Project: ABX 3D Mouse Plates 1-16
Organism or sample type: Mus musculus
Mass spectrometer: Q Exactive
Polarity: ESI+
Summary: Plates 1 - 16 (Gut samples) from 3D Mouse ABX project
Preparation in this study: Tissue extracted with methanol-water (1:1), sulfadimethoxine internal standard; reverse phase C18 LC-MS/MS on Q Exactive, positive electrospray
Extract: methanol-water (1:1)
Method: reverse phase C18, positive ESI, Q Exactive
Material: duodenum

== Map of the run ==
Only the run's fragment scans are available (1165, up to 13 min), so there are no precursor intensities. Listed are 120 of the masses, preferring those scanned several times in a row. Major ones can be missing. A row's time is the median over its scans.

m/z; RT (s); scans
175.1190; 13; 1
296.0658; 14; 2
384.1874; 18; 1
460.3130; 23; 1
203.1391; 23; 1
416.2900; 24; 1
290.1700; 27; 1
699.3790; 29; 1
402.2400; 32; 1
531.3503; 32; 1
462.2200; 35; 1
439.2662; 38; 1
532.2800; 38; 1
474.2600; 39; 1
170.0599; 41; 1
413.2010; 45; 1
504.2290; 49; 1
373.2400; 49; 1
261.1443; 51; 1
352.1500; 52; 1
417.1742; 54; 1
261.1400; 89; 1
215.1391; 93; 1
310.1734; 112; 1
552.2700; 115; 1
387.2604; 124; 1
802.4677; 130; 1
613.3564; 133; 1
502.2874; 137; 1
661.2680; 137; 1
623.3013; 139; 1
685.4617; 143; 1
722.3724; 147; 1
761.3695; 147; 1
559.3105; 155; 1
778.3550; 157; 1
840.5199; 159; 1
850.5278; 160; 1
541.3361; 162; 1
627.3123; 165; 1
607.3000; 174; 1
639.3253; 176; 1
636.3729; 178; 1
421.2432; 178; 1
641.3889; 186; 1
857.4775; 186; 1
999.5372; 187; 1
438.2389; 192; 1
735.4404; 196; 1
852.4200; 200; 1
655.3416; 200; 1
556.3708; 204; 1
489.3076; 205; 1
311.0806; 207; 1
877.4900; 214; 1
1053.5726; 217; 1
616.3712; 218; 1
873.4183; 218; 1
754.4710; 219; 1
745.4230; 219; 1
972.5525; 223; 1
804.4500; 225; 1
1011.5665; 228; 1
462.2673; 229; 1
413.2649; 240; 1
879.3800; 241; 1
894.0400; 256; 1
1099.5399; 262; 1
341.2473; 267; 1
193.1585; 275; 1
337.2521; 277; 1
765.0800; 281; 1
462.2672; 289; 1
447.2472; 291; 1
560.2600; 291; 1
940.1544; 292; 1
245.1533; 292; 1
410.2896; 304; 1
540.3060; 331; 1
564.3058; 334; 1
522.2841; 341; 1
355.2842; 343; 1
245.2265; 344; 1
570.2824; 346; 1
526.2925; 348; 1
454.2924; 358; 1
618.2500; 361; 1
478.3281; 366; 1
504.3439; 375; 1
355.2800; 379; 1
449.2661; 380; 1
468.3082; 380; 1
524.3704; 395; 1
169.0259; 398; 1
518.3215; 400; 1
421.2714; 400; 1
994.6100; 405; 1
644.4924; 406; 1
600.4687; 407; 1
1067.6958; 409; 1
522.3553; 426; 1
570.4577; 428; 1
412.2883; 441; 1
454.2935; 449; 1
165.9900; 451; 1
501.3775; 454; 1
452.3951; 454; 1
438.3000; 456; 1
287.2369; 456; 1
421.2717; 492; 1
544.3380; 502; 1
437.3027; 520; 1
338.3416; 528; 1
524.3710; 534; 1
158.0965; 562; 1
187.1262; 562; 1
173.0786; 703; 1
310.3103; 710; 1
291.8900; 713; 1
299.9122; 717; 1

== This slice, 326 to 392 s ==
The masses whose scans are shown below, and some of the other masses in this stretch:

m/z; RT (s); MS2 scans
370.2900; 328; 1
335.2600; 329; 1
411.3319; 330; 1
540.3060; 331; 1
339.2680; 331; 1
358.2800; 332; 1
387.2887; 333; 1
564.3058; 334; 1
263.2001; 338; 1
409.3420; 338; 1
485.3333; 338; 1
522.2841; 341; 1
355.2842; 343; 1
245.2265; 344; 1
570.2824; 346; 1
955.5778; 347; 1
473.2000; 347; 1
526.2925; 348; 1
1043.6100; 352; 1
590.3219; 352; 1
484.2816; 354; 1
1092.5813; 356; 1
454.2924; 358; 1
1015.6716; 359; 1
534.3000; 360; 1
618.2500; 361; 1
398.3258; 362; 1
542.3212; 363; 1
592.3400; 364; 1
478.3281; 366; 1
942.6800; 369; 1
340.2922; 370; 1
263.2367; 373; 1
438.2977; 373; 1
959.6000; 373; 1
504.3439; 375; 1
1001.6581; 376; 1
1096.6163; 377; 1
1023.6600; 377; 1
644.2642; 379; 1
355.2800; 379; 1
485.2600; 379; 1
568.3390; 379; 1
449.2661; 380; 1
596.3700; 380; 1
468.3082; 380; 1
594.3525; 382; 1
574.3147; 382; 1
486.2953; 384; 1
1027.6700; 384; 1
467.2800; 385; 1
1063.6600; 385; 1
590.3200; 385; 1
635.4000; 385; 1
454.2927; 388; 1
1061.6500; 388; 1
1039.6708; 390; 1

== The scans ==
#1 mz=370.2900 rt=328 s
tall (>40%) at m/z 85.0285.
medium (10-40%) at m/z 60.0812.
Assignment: By mass alone: 85.0285 C4H5O2+, 60.0812 C3H10N+. Often a marker: 85.0285 (the acylcarnitine marker); isomers are possible. No confident formula. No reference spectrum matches.

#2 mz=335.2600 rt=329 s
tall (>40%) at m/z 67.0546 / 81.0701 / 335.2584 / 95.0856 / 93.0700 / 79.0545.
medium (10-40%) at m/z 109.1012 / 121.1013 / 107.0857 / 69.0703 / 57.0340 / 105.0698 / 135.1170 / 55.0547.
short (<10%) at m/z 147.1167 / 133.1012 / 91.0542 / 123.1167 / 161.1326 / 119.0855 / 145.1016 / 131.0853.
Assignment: A weak lead: MG 18:3, C21H36O4, [M+H-H2O]+.
Assigned peaks:
- 55.0547 C4H7+
- 57.0340 C3H5O+
- 67.0546 C5H7+
- 69.0703 C5H9+
- 79.0545 C6H7+
- 81.0701 C6H9+
- 91.0542 C7H7+
- 93.0700 C7H9+
- 95.0856 C7H11+
- 105.0698 C8H9+
- 107.0857 C8H11+
- 109.1012 C8H13+
- 119.0855 C9H11+
- 121.1013 C9H13+
- 123.1167 C9H15+
- 131.0853 C10H11+
- 133.1012 C10H13+
- 135.1170 C10H15+
- 145.1016 C11H13+
- 147.1167 C11H15+
- 161.1326 C12H17+
- 335.2584 C21H35O3+ precursor

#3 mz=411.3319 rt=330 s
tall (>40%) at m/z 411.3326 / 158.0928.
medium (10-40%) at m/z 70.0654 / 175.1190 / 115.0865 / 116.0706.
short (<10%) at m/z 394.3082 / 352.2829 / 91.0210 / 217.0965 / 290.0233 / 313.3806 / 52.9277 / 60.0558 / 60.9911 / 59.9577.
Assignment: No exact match. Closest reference: FA 14:1 amide of arginine ([M+H]+ 383.3017), shifted by +28.0313 (+C2H4). 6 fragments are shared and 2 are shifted. Likely C22H42N4O3, observed as [M+H]+. The scaffold is a hypothesis.
Assigned peaks:
- 70.0654 C4H8N+
- 115.0865 C5H11N2O+
- 116.0706 C5H10NO2+
- 158.0928 C6H12N3O2+
- 175.1190 C6H15N4O2+
- 352.2829 C19H36N4O2+•
- 394.3082 C22H40N3O3+
- 411.3326 C22H43N4O3+ precursor

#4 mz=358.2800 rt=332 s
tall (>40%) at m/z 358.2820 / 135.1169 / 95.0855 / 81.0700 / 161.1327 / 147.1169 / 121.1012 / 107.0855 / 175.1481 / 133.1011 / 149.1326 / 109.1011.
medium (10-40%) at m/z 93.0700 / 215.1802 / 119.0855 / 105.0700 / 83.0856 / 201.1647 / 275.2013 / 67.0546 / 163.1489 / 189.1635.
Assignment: By mass alone: 149.1326 C11H17+, 147.1169 C11H15+, 135.1169 C10H15+, 133.1011 C10H13+, 121.1012 C9H13+, 119.0855 C9H11+, 109.1011 C8H13+, 107.0855 C8H11+, 105.0700 C8H9+, 95.0855 C7H11+, 93.0700 C7H9+, 83.0856 C6H11+, 81.0700 C6H9+, 67.0546 C5H7+. No confident formula. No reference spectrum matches.

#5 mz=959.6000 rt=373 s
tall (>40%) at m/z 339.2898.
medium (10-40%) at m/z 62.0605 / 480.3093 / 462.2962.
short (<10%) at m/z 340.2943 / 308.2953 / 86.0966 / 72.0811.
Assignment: By mass alone: 86.0966 C5H12N+, 72.0811 C4H10N+, 62.0605 C2H8NO+. No confident formula. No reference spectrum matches.

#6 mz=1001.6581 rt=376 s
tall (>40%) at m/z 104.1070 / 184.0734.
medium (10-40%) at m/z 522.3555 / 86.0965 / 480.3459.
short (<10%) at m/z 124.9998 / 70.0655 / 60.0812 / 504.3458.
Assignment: By mass alone: 104.1070 C5H14NO+, 86.0965 C5H12N+. Often a marker: 104.1070 (choline); isomers are possible. No confident formula. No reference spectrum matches.

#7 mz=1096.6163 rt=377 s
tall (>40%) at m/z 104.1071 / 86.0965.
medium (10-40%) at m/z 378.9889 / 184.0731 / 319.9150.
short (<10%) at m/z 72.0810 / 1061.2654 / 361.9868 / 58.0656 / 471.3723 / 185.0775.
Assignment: By mass alone: 104.1071 C5H14NO+, 86.0965 C5H12N+, 72.0810 C4H10N+. Often a marker: 104.1071 (choline); isomers are possible. No confident formula. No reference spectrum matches.

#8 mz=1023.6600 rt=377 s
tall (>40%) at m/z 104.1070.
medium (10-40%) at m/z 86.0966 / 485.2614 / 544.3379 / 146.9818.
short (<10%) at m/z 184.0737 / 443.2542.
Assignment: By mass alone: 104.1070 C5H14NO+, 86.0966 C5H12N+. Often a marker: 104.1070 (choline); isomers are possible. No confident formula. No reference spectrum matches.

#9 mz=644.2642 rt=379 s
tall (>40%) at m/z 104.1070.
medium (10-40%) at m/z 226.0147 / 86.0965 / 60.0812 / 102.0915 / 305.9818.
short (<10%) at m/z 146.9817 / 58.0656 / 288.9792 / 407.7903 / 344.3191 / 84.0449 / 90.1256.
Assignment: By mass alone: 104.1070 C5H14NO+, 102.0915 C5H12NO+, 86.0965 C5H12N+, 84.0449 C4H6NO+, 60.0812 C3H10N+, 58.0656 C3H8N+. Often a marker: 104.1070 (choline), 86.0965 (leucine or isoleucine immonium); isomers are possible. No confident formula. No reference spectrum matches.

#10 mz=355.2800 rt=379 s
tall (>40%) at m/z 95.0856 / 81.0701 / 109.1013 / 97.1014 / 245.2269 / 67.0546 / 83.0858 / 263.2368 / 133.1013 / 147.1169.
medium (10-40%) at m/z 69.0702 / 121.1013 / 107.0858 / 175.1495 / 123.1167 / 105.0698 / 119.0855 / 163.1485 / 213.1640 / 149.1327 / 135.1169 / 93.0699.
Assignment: By mass alone: 163.1485 C12H19+, 149.1327 C11H17+, 147.1169 C11H15+, 135.1169 C10H15+, 133.1013 C10H13+, 123.1167 C9H15+, 121.1013 C9H13+, 119.0855 C9H11+, 109.1013 C8H13+, 107.0858 C8H11+, 105.0698 C8H9+, 97.1014 C7H13+, 95.0856 C7H11+, 93.0699 C7H9+, 83.0858 C6H11+, 81.0701 C6H9+, 69.0702 C5H9+, 67.0546 C5H7+. No confident formula. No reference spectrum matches. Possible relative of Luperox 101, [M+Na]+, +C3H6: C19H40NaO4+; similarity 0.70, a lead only.

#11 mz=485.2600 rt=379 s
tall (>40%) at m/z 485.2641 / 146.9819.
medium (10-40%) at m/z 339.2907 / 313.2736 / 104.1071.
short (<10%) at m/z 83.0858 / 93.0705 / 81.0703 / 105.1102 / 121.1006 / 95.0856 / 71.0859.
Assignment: By mass alone: 104.1071 C5H14NO+, 93.0705 C7H9+, 83.0858 C6H11+, 81.0703 C6H9+. Often a marker: 104.1071 (choline); isomers are possible. No confident formula. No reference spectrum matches.

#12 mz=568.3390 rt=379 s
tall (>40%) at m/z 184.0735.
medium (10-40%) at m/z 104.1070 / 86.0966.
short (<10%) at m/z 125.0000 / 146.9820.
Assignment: A weak lead: LPC 22:6, C30H50NO7P, [M+H]+.
Assigned peaks:
- 86.0966 C5H12N+
- 104.1070 C5H14NO+
- 125.0000 C2H6O4P+
- 184.0735 C5H15NO4P+

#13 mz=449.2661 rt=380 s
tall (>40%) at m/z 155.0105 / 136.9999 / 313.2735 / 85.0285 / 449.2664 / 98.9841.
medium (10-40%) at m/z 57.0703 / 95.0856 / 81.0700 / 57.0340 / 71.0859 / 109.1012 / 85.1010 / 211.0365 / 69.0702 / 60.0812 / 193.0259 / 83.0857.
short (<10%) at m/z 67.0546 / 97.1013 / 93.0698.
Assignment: Best ion formula, uncertain: C22H42O7P+. This ion alone may not settle the call.
Assigned peaks:
- 57.0340 C3H5O+
- 57.0703 C4H9+
- 67.0546 C5H7+
- 69.0702 C5H9+
- 71.0859 C5H11+
- 81.0700 C6H9+
- 83.0857 C6H11+
- 85.0285 C4H5O2+
- 85.1010 C6H13+
- 93.0698 C7H9+
- 95.0856 C7H11+
- 97.1013 C7H13+
- 98.9841 H4O4P+
- 109.1012 C8H13+
- 136.9999 C3H6O4P+
- 155.0105 C3H8O5P+
- 193.0259 C6H10O5P+
- 211.0365 C6H12O6P+
- 313.2735 C19H37O3+
- 449.2664 C22H42O7P+ precursor

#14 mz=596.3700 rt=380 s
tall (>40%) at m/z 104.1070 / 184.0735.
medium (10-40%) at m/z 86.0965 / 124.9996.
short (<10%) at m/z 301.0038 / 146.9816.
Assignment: A weak lead: LPC 24:6, C32H54NO7P, [M+H]+.
Assigned peaks:
- 86.0965 C5H12N+
- 104.1070 C5H14NO+
- 124.9996 C2H6O4P+
- 184.0735 C5H15NO4P+

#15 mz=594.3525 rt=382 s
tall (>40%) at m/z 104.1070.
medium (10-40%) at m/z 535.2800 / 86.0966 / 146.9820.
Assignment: A weak lead: LPC 22:4, C30H54NO7P, [M+Na]+.
Assigned peaks:
- 86.0966 C5H12N+
- 104.1070 C5H14NO+
- 146.9820 C2H5NaO4P+
- 535.2800 C27H45NaO7P+

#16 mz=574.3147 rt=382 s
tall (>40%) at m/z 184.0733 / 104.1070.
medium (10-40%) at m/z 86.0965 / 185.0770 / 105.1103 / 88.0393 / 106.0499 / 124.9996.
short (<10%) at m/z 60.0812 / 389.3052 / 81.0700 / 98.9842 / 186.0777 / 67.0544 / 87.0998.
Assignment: Likely the lipid LPS 22:4 (C28H48NO9P, [M+H]+).
Assigned peaks:
- 60.0812 C3H10N+
- 67.0544 C5H7+
- 81.0700 C6H9+
- 86.0965 C5H12N+
- 88.0393 C3H6NO2+
- 98.9842 H4O4P+
- 104.1070 C5H14NO+
- 106.0499 C3H8NO3+
- 124.9996 C2H6O4P+
- 184.0733 C5H15NO4P+
- 389.3052 C25H41O3+

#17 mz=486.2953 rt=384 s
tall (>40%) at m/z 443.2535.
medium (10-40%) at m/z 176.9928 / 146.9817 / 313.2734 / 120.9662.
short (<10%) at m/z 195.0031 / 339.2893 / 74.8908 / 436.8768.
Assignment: Likely the lipid LPE O-18:2 (C23H46NO6P, [M+Na]+).
Assigned peaks:
- 146.9817 C2H5NaO4P+
- 176.9928 C3H7NaO5P+
- 195.0031 C3H9NaO6P+
- 313.2734 C19H37O3+
- 339.2893 C21H39O3+
- 443.2535 C21H41NaO6P+

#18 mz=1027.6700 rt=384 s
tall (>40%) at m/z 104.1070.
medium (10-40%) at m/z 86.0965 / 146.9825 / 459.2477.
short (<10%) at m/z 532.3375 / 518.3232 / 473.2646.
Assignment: By mass alone: 104.1070 C5H14NO+, 86.0965 C5H12N+. Often a marker: 104.1070 (choline); isomers are possible. No confident formula. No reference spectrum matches.

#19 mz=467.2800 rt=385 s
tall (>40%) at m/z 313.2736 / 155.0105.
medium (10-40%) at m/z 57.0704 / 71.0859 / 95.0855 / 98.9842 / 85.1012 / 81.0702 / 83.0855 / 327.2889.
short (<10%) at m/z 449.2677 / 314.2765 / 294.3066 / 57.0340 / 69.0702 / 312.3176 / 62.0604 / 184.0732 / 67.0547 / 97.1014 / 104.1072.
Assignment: By mass alone: 95.0855 C7H11+, 85.1012 C6H13+, 83.0855 C6H11+, 81.0702 C6H9+, 71.0859 C5H11+, 69.0702 C5H9+, 67.0547 C5H7+, 62.0604 C2H8NO+, 57.0704 C4H9+, 57.0340 C3H5O+. No confident formula. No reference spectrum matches.

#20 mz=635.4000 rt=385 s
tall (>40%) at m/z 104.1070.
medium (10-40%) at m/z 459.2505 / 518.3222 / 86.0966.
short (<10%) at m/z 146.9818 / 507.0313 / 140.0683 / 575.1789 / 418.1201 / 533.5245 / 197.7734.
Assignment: By mass alone: 104.1070 C5H14NO+, 86.0966 C5H12N+. Often a marker: 104.1070 (choline), 86.0966 (leucine or isoleucine immonium); isomers are possible. No confident formula. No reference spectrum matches.

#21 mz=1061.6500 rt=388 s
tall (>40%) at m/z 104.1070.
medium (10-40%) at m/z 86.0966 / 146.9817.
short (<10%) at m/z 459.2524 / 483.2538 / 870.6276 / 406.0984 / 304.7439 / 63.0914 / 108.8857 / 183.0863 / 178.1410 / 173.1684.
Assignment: Likely the lipid LPC 18:2 (C26H50NO7P, [2M+Na]+). This ion alone may not settle the call.
Assigned peaks:
- 86.0966 C5H12N+
- 104.1070 C5H14NO+
- 146.9817 C2H5NaO4P+
- 183.0863 C6H15O6+

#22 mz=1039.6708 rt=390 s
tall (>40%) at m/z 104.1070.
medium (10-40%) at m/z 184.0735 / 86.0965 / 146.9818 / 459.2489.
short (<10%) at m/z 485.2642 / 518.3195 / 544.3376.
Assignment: Appears at about the same time as scan 21, and the two masses fit one molecule, C26H50NO7P, as [2M+Na]+ there and [2M+H]+ here. Likely the lipid LPC 18:2 (C26H50NO7P, [2M+H]+). This ion alone may not settle the call.
Assigned peaks:
- 86.0965 C5H12N+
- 104.1070 C5H14NO+
- 184.0735 C5H15NO4P+
- 459.2489 C25H35N2O6+

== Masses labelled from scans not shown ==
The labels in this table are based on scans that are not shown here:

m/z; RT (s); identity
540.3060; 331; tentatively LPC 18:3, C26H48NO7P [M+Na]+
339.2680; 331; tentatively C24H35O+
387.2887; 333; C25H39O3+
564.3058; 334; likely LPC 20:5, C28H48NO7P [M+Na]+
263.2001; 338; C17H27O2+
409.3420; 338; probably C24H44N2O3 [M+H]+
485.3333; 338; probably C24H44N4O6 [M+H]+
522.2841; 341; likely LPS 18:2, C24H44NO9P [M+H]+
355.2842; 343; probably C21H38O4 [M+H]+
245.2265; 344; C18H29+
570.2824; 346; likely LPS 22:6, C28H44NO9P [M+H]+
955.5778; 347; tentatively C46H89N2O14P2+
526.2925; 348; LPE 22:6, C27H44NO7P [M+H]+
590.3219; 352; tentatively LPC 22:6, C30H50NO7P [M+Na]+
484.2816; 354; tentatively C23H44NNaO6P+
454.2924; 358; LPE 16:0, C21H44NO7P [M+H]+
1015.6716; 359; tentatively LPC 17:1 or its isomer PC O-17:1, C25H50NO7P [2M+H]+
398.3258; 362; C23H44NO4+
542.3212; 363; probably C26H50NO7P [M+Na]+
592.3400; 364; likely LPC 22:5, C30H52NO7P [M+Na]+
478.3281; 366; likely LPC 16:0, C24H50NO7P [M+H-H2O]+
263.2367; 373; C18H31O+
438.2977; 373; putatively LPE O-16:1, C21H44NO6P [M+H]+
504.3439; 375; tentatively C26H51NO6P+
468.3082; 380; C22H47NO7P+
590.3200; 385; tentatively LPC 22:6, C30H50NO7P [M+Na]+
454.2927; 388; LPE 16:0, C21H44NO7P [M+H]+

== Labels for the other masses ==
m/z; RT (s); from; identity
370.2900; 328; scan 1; no label
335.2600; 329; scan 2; tentatively MG 18:3, C21H36O4 [M+H-H2O]+
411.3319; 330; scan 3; probably C22H42N4O3 [M+H]+
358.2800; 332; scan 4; no label
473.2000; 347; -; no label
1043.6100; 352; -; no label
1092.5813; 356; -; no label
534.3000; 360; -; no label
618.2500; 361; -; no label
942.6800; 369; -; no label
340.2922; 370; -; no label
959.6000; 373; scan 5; no label
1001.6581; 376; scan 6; no label
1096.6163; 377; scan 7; no label
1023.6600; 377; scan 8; no label
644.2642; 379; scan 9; no label
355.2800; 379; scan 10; no label
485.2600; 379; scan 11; no label
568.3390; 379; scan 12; tentatively LPC 22:6, C30H50NO7P [M+H]+
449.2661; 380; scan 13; tentatively C22H42O7P+
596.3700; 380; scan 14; tentatively LPC 24:6, C32H54NO7P [M+H]+
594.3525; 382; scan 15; tentatively LPC 22:4, C30H54NO7P [M+Na]+
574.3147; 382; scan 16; likely LPS 22:4, C28H48NO9P [M+H]+
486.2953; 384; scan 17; likely LPE O-18:2, C23H46NO6P [M+Na]+
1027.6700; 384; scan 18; no label
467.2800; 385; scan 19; no label
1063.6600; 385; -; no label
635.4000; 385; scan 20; no label
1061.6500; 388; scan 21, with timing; probably [2M+Na]+ of the molecule that gives 1039.6708 (likely LPC 18:2)
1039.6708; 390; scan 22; likely LPC 18:2, C26H50NO7P [2M+H]+

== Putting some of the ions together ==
- At 390 s, 2 masses probably come from one molecule, likely LPC 18:2 (C26H50NO7P): 1039.6708 [2M+H]+ and 1061.6500 [2M+Na]+.